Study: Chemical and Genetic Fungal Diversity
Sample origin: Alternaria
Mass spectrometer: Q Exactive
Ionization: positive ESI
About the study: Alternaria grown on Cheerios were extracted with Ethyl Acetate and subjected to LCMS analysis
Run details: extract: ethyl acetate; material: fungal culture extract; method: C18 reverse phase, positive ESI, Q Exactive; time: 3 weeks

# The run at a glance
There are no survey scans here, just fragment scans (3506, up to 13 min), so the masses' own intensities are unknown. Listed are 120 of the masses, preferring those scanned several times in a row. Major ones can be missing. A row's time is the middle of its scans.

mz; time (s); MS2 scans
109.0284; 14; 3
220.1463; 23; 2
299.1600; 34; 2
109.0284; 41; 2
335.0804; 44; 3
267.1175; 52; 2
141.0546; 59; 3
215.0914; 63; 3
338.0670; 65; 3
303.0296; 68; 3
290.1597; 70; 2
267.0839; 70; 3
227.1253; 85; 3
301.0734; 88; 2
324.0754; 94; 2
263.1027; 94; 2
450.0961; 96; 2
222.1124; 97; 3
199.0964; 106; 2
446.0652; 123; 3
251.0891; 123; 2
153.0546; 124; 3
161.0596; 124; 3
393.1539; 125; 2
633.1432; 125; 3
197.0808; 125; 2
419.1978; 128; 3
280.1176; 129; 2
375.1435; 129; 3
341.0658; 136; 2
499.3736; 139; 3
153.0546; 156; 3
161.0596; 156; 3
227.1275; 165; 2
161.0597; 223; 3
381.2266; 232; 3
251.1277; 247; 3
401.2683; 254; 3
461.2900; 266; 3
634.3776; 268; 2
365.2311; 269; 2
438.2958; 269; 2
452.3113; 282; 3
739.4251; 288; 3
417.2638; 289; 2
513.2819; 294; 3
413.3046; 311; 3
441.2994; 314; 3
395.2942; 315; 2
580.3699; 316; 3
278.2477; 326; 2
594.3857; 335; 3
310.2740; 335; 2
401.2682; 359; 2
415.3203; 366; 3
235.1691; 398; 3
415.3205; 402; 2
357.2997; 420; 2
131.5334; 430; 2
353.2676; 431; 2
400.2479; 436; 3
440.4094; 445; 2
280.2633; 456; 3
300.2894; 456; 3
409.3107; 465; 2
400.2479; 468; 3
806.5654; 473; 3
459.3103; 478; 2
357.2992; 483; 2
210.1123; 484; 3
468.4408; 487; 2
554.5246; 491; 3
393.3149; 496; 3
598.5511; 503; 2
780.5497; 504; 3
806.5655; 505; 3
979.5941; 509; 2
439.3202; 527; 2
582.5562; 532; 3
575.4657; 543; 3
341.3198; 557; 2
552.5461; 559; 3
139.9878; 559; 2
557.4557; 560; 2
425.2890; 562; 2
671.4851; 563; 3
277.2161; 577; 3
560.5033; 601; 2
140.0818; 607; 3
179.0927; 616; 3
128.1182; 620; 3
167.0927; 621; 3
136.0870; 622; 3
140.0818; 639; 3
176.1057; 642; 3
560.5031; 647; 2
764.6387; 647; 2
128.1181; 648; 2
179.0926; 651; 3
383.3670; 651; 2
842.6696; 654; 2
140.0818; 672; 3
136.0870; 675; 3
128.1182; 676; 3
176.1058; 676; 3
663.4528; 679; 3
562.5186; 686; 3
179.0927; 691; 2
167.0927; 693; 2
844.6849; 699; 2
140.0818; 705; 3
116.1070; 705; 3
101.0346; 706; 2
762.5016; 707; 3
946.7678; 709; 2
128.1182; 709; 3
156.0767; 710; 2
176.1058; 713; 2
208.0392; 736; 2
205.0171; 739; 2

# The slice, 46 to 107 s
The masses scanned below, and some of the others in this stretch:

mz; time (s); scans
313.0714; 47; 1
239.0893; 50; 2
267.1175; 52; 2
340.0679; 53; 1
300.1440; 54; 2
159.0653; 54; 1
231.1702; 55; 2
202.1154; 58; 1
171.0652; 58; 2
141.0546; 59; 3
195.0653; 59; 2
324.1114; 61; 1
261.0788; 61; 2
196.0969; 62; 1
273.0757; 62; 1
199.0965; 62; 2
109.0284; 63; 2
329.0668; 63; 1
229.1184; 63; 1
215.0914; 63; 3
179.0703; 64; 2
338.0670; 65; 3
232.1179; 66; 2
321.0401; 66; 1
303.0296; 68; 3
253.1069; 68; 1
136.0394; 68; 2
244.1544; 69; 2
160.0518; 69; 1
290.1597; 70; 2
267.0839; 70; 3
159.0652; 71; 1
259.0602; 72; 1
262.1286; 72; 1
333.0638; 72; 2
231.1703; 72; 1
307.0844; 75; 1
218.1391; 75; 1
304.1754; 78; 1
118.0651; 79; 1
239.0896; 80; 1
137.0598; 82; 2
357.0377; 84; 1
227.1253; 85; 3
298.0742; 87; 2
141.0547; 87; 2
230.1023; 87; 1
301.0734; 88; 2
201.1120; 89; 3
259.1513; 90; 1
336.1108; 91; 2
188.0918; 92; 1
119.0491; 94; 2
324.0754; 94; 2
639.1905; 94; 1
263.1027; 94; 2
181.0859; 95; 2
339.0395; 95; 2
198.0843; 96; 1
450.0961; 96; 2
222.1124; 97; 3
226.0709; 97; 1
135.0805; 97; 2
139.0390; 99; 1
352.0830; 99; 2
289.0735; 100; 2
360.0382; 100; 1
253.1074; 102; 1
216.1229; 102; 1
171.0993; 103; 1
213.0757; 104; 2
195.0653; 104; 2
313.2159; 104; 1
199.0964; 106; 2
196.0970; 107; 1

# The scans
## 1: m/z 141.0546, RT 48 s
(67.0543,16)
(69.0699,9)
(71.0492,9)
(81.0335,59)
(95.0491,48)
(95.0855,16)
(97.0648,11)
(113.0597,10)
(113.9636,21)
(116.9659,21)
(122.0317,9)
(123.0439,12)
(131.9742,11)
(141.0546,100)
Precursor loses H2O to 123.0439, CH2O2 to 95.0491, C2H4O2 to 81.0335, C2H2O3 to 67.0543. By mass alone: 123.0439 C7H7O2+, 113.0597 C6H9O2+, 97.0648 C6H9O+, 95.0491 C6H7O+, 81.0335 C5H5O+, 71.0492 C4H7O+, 69.0699 C5H9+, 67.0543 C5H7+.

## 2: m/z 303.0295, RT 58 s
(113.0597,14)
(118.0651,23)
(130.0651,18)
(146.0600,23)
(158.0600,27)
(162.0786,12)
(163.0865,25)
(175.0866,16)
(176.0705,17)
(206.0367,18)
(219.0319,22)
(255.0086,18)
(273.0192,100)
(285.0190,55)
Ion C12H13Cl2N2O3+, likely [M+H]+ of C12H12Cl2N2O3; structure open.
Annotated peaks: 285.0190 C12H11Cl2N2O2+ loss of H2O | 273.0192 C11H11Cl2N2O2+ loss of CH2O | 255.0086 C11H9Cl2N2O+ loss of CH4O2 | 219.0319 C11H8ClN2O+ | 206.0367 C11H9ClNO+ loss of CH4ClNO2 | 176.0705 C10H10NO2+ loss of C2H3Cl2NO | 175.0866 C10H11N2O+ loss of C2H2Cl2O2 | 163.0865 C9H11N2O+ loss of C3H2Cl2O2 | 162.0786 C9H10N2O+• | 158.0600 C10H8NO+ loss of C2H5Cl2NO2 | 146.0600 C9H8NO+ loss of C3H5Cl2NO2 | 130.0651 C9H8N+ loss of C3H5Cl2NO3 | 118.0651 C8H8N+ loss of C4H5Cl2NO3 | 113.0597 C6H9O2+ loss of C6H4Cl2N2O

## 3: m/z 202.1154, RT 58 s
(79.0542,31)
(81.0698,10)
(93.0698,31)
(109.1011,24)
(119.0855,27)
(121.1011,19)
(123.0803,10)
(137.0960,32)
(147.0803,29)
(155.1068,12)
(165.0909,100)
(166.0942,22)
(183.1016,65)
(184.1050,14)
Ion C10H17O4+, likely [M+H]+ of C10H16O4; structure open. What was isolated is the M+1 isotope of that ion.

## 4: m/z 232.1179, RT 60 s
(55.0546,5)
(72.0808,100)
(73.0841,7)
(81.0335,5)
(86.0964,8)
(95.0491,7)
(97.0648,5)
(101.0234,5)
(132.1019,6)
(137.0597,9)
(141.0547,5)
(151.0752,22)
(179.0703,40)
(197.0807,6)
The ion is C10H18NO5+.
Annotated peaks: 197.0807 C10H13O4+ loss of H2O + NH3 | 179.0703 C10H11O3+ loss of 2 H2O + NH3 | 151.0752 C9H11O2+ | 141.0547 C7H9O3+ loss of C3H9NO2 | 137.0597 C8H9O2+ | 101.0234 C4H5O3+ loss of C6H13NO2 | 97.0648 C6H9O+ loss of C4H9NO4 | 95.0491 C6H7O+ loss of C4H11NO4 | 81.0335 C5H5O+ loss of C5H13NO4 | 55.0546 C4H7+ loss of C6H11NO5

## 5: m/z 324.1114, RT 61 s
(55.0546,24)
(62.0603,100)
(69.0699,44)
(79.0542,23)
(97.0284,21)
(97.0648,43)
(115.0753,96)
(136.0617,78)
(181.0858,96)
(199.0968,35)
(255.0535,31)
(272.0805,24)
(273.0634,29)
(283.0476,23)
By mass alone: 136.0617 C5H6N5+, 115.0753 C6H11O2+, 97.0648 C6H9O+, 97.0284 C5H5O2+, 79.0542 C6H7+, 69.0699 C5H9+, 62.0603 C2H8NO+, 55.0546 C4H7+. Possible markers: 136.0617 (protonated adenine). Formula candidates: C12H22NO7S+ 0.10.

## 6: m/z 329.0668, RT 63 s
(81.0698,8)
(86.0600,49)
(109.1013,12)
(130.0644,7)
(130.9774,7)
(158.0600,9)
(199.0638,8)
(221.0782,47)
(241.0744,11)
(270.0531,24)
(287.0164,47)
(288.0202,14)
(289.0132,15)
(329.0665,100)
By mass alone: 109.1013 C8H13+, 86.0600 C4H8NO+, 81.0698 C6H9+.

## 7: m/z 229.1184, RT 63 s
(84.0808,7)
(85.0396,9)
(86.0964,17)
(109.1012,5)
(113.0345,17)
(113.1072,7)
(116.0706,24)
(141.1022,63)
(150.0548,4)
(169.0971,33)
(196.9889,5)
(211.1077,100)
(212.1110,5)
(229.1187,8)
Ion C10H17N2O4+, likely [M+H]+ of C10H16N2O4; structure open. Likely class: Carboxylic acids and derivatives.
Ranked candidates for C10H16N2O4 [M+H]+: 0.23 CC(C)CC1NC(=O)C(CC(=O)O)NC1=O | 0.77 other
Annotated peaks: 229.1187 C10H17N2O4+ precursor | 211.1077 C10H15N2O3+ loss of H2O | 169.0971 C8H13N2O2+ loss of C2H4O2 | 150.0548 C8H8NO2+ | 141.1022 C7H13N2O+ loss of C3H4O3 | 116.0706 C5H10NO2+ loss of C5H7NO2 | 113.1072 C6H13N2+ loss of C4H4O4 | 113.0345 C4H5N2O2+ loss of C6H12O2 | 109.1012 C8H13+ loss of C2H4N2O4 | 86.0964 C5H12N+ loss of C5H5NO4 | 85.0396 C3H5N2O+ loss of C7H12O3 | 84.0808 C5H10N+ loss of C5H7NO4

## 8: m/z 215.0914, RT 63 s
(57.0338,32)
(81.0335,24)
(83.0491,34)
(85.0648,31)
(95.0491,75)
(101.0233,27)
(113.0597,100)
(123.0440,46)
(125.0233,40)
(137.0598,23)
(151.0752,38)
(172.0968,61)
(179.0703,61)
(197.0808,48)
Ion C10H15O5+, likely [M+H]+ of C10H14O5; structure open.
Annotated peaks: 197.0808 C10H13O4+ loss of H2O | 179.0703 C10H11O3+ loss of 2 H2O | 151.0752 C9H11O2+ loss of CH2O2 + H2O | 137.0598 C8H9O2+ loss of C2H6O3 | 125.0233 C6H5O3+ loss of C4H10O2 | 123.0440 C7H7O2+ loss of C3H8O3 | 113.0597 C6H9O2+ loss of C4H6O3 | 101.0233 C4H5O3+ loss of C6H10O2 | 95.0491 C6H7O+ loss of C4H8O4 | 85.0648 C5H9O+ loss of C5H6O4 | 83.0491 C5H7O+ loss of C5H8O4 | 81.0335 C5H5O+ loss of C5H10O4 | 57.0338 C3H5O+ loss of C7H10O4

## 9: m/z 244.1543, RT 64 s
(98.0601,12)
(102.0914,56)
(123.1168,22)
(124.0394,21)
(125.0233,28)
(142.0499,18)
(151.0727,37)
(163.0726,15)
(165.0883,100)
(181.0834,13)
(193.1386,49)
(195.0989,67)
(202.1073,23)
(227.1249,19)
The ion is C12H22NO4+. A better scan would help confirm this.

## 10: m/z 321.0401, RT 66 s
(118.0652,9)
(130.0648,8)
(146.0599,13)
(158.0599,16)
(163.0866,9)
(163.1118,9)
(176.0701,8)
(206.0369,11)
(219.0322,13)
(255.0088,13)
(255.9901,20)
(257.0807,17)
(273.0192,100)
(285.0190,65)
[M+H]+ of C12H14Cl2N2O4; a weak lead is NC(=O)c1ccc(C(O)C(CO)NC(=O)C(Cl)Cl)cc1 or something close to it.
Ranked candidates for C12H14Cl2N2O4 [M+H]+: 0.41 NC(=O)c1ccc(C(O)C(CO)NC(=O)C(Cl)Cl)cc1 | 0.59 other
Annotated peaks: 285.0190 C12H11Cl2N2O2+ loss of 2 H2O | 273.0192 C11H11Cl2N2O2+ loss of CH4O2 | 255.0088 C11H9Cl2N2O+ | 219.0322 C11H8ClN2O+ | 206.0369 C11H9ClNO+ | 176.0701 C10H10NO2+ loss of C2H5Cl2NO2 | 163.1118 C11H15O+ loss of CCl2N2O3 | 163.0866 C9H11N2O+ loss of C3H4Cl2O3 | 158.0599 C10H8NO+ | 146.0599 C9H8NO+ loss of C3H7Cl2NO3 | 130.0648 C9H8N+ loss of C3H7Cl2NO4 | 118.0652 C8H8N+

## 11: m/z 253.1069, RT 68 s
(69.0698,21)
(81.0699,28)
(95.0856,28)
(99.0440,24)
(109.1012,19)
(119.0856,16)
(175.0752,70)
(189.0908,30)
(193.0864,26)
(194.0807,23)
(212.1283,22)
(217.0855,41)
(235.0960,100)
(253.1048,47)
Level 4: C13H16O5 | [M+H]+.
Annotated peaks: 253.1048 C13H17O5+ precursor | 235.0960 C13H15O4+ loss of H2O | 217.0855 C13H13O3+ loss of 2 H2O | 193.0864 C11H13O3+ loss of C2H4O2 | 189.0908 C12H13O2+ loss of CH2O2 + H2O | 175.0752 C11H11O2+ loss of C2H6O3 | 119.0856 C9H11+ loss of C4H6O5 | 109.1012 C8H13+ loss of C5H4O5 | 99.0440 C5H7O2+ loss of C8H10O3 | 95.0856 C7H11+ loss of C6H6O5 | 81.0699 C6H9+ loss of C7H8O5 | 69.0698 C5H9+ loss of C8H8O5

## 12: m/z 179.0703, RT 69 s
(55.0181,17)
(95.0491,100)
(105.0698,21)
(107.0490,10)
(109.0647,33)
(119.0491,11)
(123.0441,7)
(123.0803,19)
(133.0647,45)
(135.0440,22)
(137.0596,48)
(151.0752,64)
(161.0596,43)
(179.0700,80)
The ion is C10H11O3+.
Annotated peaks: 179.0700 C10H11O3+ precursor | 161.0596 C10H9O2+ loss of H2O | 151.0752 C9H11O2+ loss of CO | 137.0596 C8H9O2+ loss of C2H2O | 135.0440 C8H7O2+ loss of C2H4O | 133.0647 C9H9O+ loss of CH2O2 | 123.0803 C8H11O+ loss of C2O2 | 123.0441 C7H7O2+ loss of C3H4O | 119.0491 C8H7O+ loss of C2H4O2 | 109.0647 C7H9O+ loss of C3H2O2 | 107.0490 C7H7O+ loss of C3H4O2 | 105.0698 C8H9+ loss of C2H2O3 | 95.0491 C6H7O+ loss of C4H4O2 | 55.0181 C3H3O+ loss of C7H8O2

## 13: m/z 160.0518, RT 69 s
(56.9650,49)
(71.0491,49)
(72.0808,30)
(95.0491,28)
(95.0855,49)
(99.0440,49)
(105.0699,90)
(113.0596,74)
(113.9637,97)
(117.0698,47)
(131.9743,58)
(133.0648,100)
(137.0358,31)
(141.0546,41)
By mass alone: 95.0855 C7H11+, 95.0491 C6H7O+, 72.0808 C4H10N+, 71.0491 C4H7O+.

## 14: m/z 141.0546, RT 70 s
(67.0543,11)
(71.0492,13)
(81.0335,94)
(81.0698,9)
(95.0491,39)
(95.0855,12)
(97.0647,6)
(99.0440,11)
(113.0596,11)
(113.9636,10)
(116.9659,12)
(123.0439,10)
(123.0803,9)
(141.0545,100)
The ion is C7H9O3+.
Annotated peaks: 141.0545 C7H9O3+ precursor | 123.0439 C7H7O2+ loss of H2O | 113.0596 C6H9O2+ loss of CO | 99.0440 C5H7O2+ loss of C2H2O | 97.0647 C6H9O+ loss of CO2 | 95.0491 C6H7O+ loss of CH2O2 | 81.0335 C5H5O+ loss of C2H4O2 | 71.0492 C4H7O+ loss of C3H2O2 | 67.0543 C5H7+ loss of C2H2O3

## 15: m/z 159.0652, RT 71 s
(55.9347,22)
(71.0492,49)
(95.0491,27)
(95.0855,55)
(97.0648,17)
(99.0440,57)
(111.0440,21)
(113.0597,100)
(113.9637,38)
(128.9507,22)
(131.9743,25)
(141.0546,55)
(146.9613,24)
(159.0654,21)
The ion is C7H11O4+.
Annotated peaks: 159.0654 C7H11O4+ precursor | 141.0546 C7H9O3+ loss of H2O | 113.0597 C6H9O2+ loss of CH2O2 | 111.0440 C6H7O2+ loss of CH4O2 | 99.0440 C5H7O2+ loss of C2H4O2 | 97.0648 C6H9O+ loss of CH2O3 | 95.0491 C6H7O+ loss of CH2O2 + H2O | 71.0492 C4H7O+ loss of C3H4O3

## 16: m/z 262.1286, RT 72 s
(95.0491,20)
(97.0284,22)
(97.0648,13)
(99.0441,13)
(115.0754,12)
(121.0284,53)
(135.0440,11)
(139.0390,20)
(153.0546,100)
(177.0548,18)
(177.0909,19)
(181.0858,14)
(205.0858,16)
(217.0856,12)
Ion C11H20NO6+, likely [M+NH4]+ of C11H16O6; structure open.
Annotated peaks: 181.0858 C10H13O3+ | 177.0548 C10H9O3+ | 153.0546 C8H9O3+ | 139.0390 C7H7O3+ | 135.0440 C8H7O2+ | 121.0284 C7H5O2+ | 115.0754 C6H11O2+ loss of C5H9NO4 | 99.0441 C5H7O2+ loss of C6H13NO4 | 97.0648 C6H9O+ loss of C5H11NO5 | 97.0284 C5H5O2+ loss of C6H15NO4 | 95.0491 C6H7O+ loss of C5H13NO5

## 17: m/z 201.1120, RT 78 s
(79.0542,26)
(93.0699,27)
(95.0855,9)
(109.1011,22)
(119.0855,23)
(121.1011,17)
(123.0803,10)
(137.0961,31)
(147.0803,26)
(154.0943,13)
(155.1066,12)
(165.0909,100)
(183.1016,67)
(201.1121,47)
Ion C10H17O4+, likely [M+H]+ of C10H16O4; structure open.
Annotated peaks: 201.1121 C10H17O4+ precursor | 183.1016 C10H15O3+ loss of H2O | 165.0909 C10H13O2+ loss of 2 H2O | 155.1066 C9H15O2+ loss of CH2O2 | 147.0803 C10H11O+ loss of 3 H2O | 137.0961 C9H13O+ loss of CH2O2 + H2O | 123.0803 C8H11O+ loss of C2H6O3 | 119.0855 C9H11+ | 109.1011 C8H13+ loss of C2H4O4 | 95.0855 C7H11+ loss of C3H6O4 | 93.0699 C7H9+ loss of C3H8O4 | 79.0542 C6H7+ loss of C4H10O4

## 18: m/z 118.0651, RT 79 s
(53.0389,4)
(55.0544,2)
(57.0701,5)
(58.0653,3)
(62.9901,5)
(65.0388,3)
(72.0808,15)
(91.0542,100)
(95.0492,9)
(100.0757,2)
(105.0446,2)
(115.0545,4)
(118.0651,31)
The ion is C8H8N+.
Annotated peaks: 118.0651 C8H8N+ precursor | 91.0542 C7H7+ loss of HCN | 53.0389 C4H5+ loss of C4H3N

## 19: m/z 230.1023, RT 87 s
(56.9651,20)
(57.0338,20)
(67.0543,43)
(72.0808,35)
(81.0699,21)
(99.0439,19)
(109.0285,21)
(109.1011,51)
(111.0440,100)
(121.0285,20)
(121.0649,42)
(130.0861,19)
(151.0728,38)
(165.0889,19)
The ion is C10H16NO5+.
Annotated peaks: 121.0649 C8H9O+ loss of C2H7NO4 | 121.0285 C7H5O2+ | 111.0440 C6H7O2+ loss of C4H9NO3 | 109.1011 C8H13+ loss of C2H3NO5 | 109.0285 C6H5O2+ loss of C4H11NO3 | 99.0439 C5H7O2+ loss of C5H9NO3 | 81.0699 C6H9+ loss of C4H7NO5 | 67.0543 C5H7+ loss of C5H9NO5 | 57.0338 C3H5O+ loss of C7H11NO4

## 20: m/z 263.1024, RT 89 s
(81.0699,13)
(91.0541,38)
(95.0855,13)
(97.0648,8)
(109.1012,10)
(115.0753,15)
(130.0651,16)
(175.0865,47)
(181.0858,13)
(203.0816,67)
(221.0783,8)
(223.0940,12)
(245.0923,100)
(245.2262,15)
Ion C13H15N2O4+, likely [M+H]+ of C13H14N2O4; structure open. Likely class: Carboxylic acids and derivatives.
Ranked candidates for C13H14N2O4 [M+H]+: 0.46 O=C(O)CC1NC(=O)C(Cc2ccccc2)NC1=O | 0.54 other
Annotated peaks: 245.0923 C13H13N2O3+ loss of H2O | 203.0816 C11H11N2O2+ loss of C2H4O2 | 181.0858 C10H13O3+ loss of C3H2N2O | 175.0865 C10H11N2O+ loss of C3H4O3 | 130.0651 C9H8N+ loss of C4H7NO4 | 115.0753 C6H11O2+ loss of C7H4N2O2 | 97.0648 C6H9O+ loss of C7H6N2O3 | 95.0855 C7H11+ loss of C6H4N2O4 | 91.0541 C7H7+ loss of C6H8N2O4 | 81.0699 C6H9+ loss of C7H6N2O4

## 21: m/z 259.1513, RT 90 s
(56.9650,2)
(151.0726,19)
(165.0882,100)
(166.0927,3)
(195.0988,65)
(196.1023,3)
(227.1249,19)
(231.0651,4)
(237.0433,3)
Ion C9H19N6O3+, likely [M+H]+ of C9H18N6O3; structure open. Likely class: Triazines.
Ranked candidates for C9H18N6O3 [M+H]+: 0.45 COCNc1nc(NCOC)nc(NCOC)n1 | 0.24 COCNc1nc(N)nc(N(COC)COC)n1 | 0.31 other
Annotated peaks: 227.1249 C8H15N6O2+ loss of CH4O | 195.0988 C7H11N6O+ | 165.0882 C6H9N6+

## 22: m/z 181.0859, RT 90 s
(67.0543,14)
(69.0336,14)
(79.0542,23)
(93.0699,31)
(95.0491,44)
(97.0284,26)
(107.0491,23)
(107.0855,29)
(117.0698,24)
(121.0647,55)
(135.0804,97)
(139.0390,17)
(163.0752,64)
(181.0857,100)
The ion is C10H13O3+.
Annotated peaks: 181.0857 C10H13O3+ precursor | 163.0752 C10H11O2+ loss of H2O | 139.0390 C7H7O3+ loss of C3H6 | 135.0804 C9H11O+ loss of CH2O2 | 121.0647 C8H9O+ loss of C2H4O2 | 117.0698 C9H9+ loss of CH2O2 + H2O | 107.0855 C8H11+ loss of C2H2O3 | 107.0491 C7H7O+ loss of C3H6O2 | 97.0284 C5H5O2+ loss of C5H8O | 95.0491 C6H7O+ loss of C4H6O2 | 93.0699 C7H9+ loss of C3H4O3 | 79.0542 C6H7+ loss of C4H6O3 | 69.0336 C4H5O+ loss of C6H8O2 | 67.0543 C5H7+ loss of C5H6O3

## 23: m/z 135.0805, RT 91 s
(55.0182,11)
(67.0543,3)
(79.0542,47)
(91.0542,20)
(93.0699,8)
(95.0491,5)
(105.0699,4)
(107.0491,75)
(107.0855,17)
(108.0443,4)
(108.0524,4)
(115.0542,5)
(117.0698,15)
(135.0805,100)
The ion is C9H11O+.
Annotated peaks: 135.0805 C9H11O+ precursor | 117.0698 C9H9+ loss of H2O | 107.0855 C8H11+ loss of CO | 107.0491 C7H7O+ loss of C2H4 | 105.0699 C8H9+ loss of CH2O | 95.0491 C6H7O+ loss of C3H4 | 93.0699 C7H9+ loss of C2H2O | 91.0542 C7H7+ loss of C2H4O | 79.0542 C6H7+ loss of C3H4O | 67.0543 C5H7+ loss of C4H4O | 55.0182 C3H3O+ loss of C6H8

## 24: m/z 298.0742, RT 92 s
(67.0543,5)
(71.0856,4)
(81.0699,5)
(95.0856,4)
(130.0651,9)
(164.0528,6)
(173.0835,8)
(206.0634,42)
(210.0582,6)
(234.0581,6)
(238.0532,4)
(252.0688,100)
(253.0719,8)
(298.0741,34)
Ion C13H16NO5S+, likely [M+H]+ of C13H15NO5S; structure open.
Annotated peaks: 298.0741 C13H16NO5S+ precursor | 252.0688 C12H14NO3S+ loss of CH2O2 | 238.0532 C11H12NO3S+ loss of C2H4O2 | 234.0581 C12H12NO2S+ loss of CH2O2 + H2O | 210.0582 C10H12NO2S+ loss of C3H4O3 | 206.0634 C11H12NOS+ loss of C2H4O4 | 164.0528 C9H10NS+ loss of C4H6O5 | 130.0651 C9H8N+ loss of C4H8O5S | 95.0856 C7H11+ | 81.0699 C6H9+ | 71.0856 C5H11+ | 67.0543 C5H7+

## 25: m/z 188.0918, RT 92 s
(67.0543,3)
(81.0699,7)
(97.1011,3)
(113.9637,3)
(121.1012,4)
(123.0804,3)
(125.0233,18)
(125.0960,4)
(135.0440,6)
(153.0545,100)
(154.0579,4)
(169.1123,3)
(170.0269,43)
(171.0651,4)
Ion C8H14NO4+, likely [M+NH4]+ of C8H10O4; structure open. Likely class: Furans.
Annotated peaks: 171.0651 C8H11O4+ loss of NH3 | 153.0545 C8H9O3+ loss of H2O + NH3 | 135.0440 C8H7O2+ loss of 2 H2O + NH3 | 125.0233 C6H5O3+ | 81.0699 C6H9+ loss of C2H5NO4

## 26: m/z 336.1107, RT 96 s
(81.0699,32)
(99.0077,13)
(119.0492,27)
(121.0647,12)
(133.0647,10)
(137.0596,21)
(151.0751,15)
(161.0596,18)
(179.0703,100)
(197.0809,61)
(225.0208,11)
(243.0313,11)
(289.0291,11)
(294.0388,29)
Ion C13H22NO7S+, likely [M+NH4]+ of C13H18O7S; structure open.
Annotated peaks: 243.0313 C10H11O5S+ | 225.0208 C10H9O4S+ | 197.0809 C10H13O4+ loss of C3H9NO3S | 179.0703 C10H11O3+ | 161.0596 C10H9O2+ | 151.0751 C9H11O2+ loss of C4H11NO5S | 137.0596 C8H9O2+ loss of C5H13NO5S | 133.0647 C9H9O+ | 121.0647 C8H9O+ | 119.0492 C8H7O+ | 99.0077 C4H3O3+ | 81.0699 C6H9+

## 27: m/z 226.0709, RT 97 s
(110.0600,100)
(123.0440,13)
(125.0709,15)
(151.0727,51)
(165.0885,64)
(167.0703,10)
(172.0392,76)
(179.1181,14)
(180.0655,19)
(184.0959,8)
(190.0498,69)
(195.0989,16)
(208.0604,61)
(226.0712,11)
Ion C10H12NO5+, likely [M+H]+ of C10H11NO5; structure open.
Ranked candidates for C10H11NO5 [M+H]+: 0.07 O=C(O)CC(O)C(=O)Nc1ccccc1O (in silico) | 0.03 O=C(CC(O)C(=O)O)Nc1ccccc1O (in silico) | 0.90 other
Annotated peaks: 226.0712 C10H12NO5+ precursor | 208.0604 C10H10NO4+ loss of H2O | 190.0498 C10H8NO3+ loss of 2 H2O | 180.0655 C9H10NO3+ loss of CH2O2 | 172.0392 C10H6NO2+ loss of 3 H2O | 167.0703 C9H11O3+ loss of CHNO2 | 123.0440 C7H7O2+ loss of C3H5NO3 | 110.0600 C6H8NO+ loss of C4H4O4

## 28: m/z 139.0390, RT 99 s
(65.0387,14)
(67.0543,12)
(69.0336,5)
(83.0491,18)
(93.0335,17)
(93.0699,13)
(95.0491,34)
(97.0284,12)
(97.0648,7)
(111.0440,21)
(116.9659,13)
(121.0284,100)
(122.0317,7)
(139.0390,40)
The ion is C7H7O3+.
Annotated peaks: 139.0390 C7H7O3+ precursor | 121.0284 C7H5O2+ loss of H2O | 111.0440 C6H7O2+ loss of CO | 97.0284 C5H5O2+ loss of C2H2O | 95.0491 C6H7O+ loss of CO2 | 93.0335 C6H5O+ loss of CH2O2 | 83.0491 C5H7O+ loss of C2O2 | 69.0336 C4H5O+ loss of C3H2O2 | 67.0543 C5H7+ loss of C2O3 | 65.0387 C5H5+ loss of C2H2O3

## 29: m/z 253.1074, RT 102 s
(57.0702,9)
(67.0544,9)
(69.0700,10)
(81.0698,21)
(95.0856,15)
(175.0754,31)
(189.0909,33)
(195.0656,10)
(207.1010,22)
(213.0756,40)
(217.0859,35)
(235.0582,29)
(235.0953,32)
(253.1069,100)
Level 4: C13H16O5 | [M+H]+.
Annotated peaks: 253.1069 C13H17O5+ precursor | 217.0859 C13H13O3+ loss of 2 H2O | 213.0756 C10H13O5+ loss of C3H4 | 207.1010 C12H15O3+ loss of CH2O2 | 195.0656 C10H11O4+ loss of C3H6O | 189.0909 C12H13O2+ loss of CH2O2 + H2O | 175.0754 C11H11O2+ loss of C2H6O3 | 95.0856 C7H11+ loss of C6H6O5 | 81.0698 C6H9+ loss of C7H8O5 | 69.0700 C5H9+ loss of C8H8O5 | 67.0544 C5H7+ loss of C8H10O5 | 57.0702 C4H9+ loss of C9H8O5

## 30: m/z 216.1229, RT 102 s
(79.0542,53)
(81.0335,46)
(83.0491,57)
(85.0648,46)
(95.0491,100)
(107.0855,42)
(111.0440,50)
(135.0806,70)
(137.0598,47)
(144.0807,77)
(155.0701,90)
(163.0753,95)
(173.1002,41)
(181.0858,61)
The ion is C10H18NO4+.
Annotated peaks: 181.0858 C10H13O3+ loss of H2O + NH3 | 163.0753 C10H11O2+ loss of 2 H2O + NH3 | 155.0701 C8H11O3+ loss of C2H7NO | 137.0598 C8H9O2+ | 135.0806 C9H11O+ | 111.0440 C6H7O2+ loss of C4H11NO2 | 107.0855 C8H11+ loss of C2H7NO4 | 95.0491 C6H7O+ loss of C4H11NO3 | 85.0648 C5H9O+ loss of C5H9NO3 | 83.0491 C5H7O+ loss of C5H11NO3 | 81.0335 C5H5O+ loss of C5H13NO3 | 79.0542 C6H7+ loss of C4H11NO4

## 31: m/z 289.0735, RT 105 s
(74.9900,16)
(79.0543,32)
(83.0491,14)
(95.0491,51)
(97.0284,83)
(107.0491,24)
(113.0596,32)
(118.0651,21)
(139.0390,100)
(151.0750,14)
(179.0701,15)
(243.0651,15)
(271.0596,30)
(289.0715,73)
Formula candidates: C15H14ClN2O2+ 0.80; C12H17O6S+ 0.13. The first would be C15H13ClN2O2 as [M+H]+. Assuming C15H14ClN2O2+: peaks explained: 151.0750 C9H11O2+, 118.0651 C8H8N+, 113.0596 C6H9O2+, 107.0491 C7H7O+, 97.0284 C5H5O2+, 95.0491 C6H7O+, 83.0491 C5H7O+, 79.0543 C6H7+.

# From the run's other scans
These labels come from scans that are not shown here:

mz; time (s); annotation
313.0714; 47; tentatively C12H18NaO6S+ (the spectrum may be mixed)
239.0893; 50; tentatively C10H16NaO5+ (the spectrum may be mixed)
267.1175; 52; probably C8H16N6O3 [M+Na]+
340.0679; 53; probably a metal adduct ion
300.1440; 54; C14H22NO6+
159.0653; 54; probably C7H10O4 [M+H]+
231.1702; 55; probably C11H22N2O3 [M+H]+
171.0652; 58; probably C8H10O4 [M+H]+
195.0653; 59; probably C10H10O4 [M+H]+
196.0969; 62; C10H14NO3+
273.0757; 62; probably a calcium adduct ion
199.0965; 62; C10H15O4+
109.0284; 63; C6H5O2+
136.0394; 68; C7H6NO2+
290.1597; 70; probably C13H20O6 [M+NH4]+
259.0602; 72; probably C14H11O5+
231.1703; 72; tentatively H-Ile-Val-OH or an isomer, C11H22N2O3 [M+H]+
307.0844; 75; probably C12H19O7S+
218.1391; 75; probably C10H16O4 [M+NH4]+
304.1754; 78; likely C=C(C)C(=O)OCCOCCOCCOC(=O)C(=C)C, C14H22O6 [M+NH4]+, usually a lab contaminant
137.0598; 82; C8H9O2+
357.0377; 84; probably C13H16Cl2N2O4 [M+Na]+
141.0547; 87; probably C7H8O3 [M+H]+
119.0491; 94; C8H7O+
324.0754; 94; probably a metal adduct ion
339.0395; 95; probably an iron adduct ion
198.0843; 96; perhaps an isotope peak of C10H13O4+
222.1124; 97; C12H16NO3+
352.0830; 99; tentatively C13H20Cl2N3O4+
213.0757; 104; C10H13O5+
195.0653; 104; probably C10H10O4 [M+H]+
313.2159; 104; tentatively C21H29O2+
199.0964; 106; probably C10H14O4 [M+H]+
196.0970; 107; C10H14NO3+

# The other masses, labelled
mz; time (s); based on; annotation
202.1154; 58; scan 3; perhaps an isotope peak of C10H17O4+
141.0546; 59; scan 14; C7H9O3+
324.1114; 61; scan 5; not assigned
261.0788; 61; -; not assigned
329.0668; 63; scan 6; not assigned
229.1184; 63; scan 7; probably C10H16N2O4 [M+H]+
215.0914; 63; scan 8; probably C10H14O5 [M+H]+
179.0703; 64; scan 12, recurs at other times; C10H11O3+ (perhaps background, or a peak's tail)
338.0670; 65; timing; probably [M+NH4]+ of the molecule that gives 321.0401 (tentatively NC(=O)c1ccc(C(O)C(CO)NC(=O)C(Cl)Cl)cc1 or an isomer)
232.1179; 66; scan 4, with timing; probably [M+NH4]+ of the molecule that gives 215.0914 (C10H14O5)
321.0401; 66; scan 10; tentatively NC(=O)c1ccc(C(O)C(CO)NC(=O)C(Cl)Cl)cc1 or an isomer, C12H14Cl2N2O4 [M+H]+
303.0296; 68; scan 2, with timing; probably [M+H-H2O]+ of the molecule that gives 321.0401 (tentatively NC(=O)c1ccc(C(O)C(CO)NC(=O)C(Cl)Cl)cc1 or an isomer)
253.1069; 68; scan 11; probably C13H16O5 [M+H]+
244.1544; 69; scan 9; probably C12H22NO4+
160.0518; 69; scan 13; not assigned
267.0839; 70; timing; probably [M+Na]+ of the molecule that gives 262.1286 (C11H16O6)
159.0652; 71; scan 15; C7H11O4+
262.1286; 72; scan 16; probably C11H16O6 [M+NH4]+
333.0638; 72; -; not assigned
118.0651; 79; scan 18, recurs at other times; C8H8N+ (perhaps background, or a peak's tail)
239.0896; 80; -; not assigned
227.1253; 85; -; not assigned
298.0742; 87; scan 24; probably C13H15NO5S [M+H]+
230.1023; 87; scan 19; C10H16NO5+
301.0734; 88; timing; probably [M+H-H2O]+ of the molecule that gives 336.1108 (C13H18O7S)
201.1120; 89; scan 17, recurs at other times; probably C10H16O4 [M+H]+ (perhaps background, or a peak's tail)
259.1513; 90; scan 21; probably C9H18N6O3 [M+H]+
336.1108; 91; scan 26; probably C13H18O7S [M+NH4]+
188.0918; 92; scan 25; probably C8H10O4 [M+NH4]+
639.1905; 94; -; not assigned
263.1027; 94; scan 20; probably C13H14N2O4 [M+H]+
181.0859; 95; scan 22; C10H13O3+
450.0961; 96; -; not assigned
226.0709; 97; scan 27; probably C10H11NO5 [M+H]+
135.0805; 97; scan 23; C9H11O+
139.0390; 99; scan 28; C7H7O3+
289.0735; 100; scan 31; not assigned
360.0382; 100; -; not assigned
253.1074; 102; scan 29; probably C13H16O5 [M+H]+
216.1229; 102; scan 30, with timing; probably [M+NH4]+ of the molecule that gives 199.0964 (C10H14O4)
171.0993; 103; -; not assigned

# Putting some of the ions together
- At 63 s, 2 masses probably come from one molecule, C10H14O5: 215.0914 [M+H]+ and 232.1179 [M+NH4]+.
- At 66 s, 3 masses probably come from one molecule, tentatively NC(=O)c1ccc(C(O)C(CO)NC(=O)C(Cl)Cl)cc1 or an isomer (C12H14Cl2N2O4): 321.0401 [M+H]+, 338.0670 [M+NH4]+ and 303.0296 [M+H-H2O]+.
- At 72 s, 2 masses probably come from one molecule, C11H16O6: 262.1286 [M+NH4]+ and 267.0839 [M+Na]+.
- At 91 s, 2 masses probably come from one molecule, C13H18O7S: 336.1108 [M+NH4]+ and 301.0734 [M+H-H2O]+.
- At 106 s, 2 masses probably come from one molecule, C10H14O4: 199.0964 [M+H]+ and 216.1229 [M+NH4]+.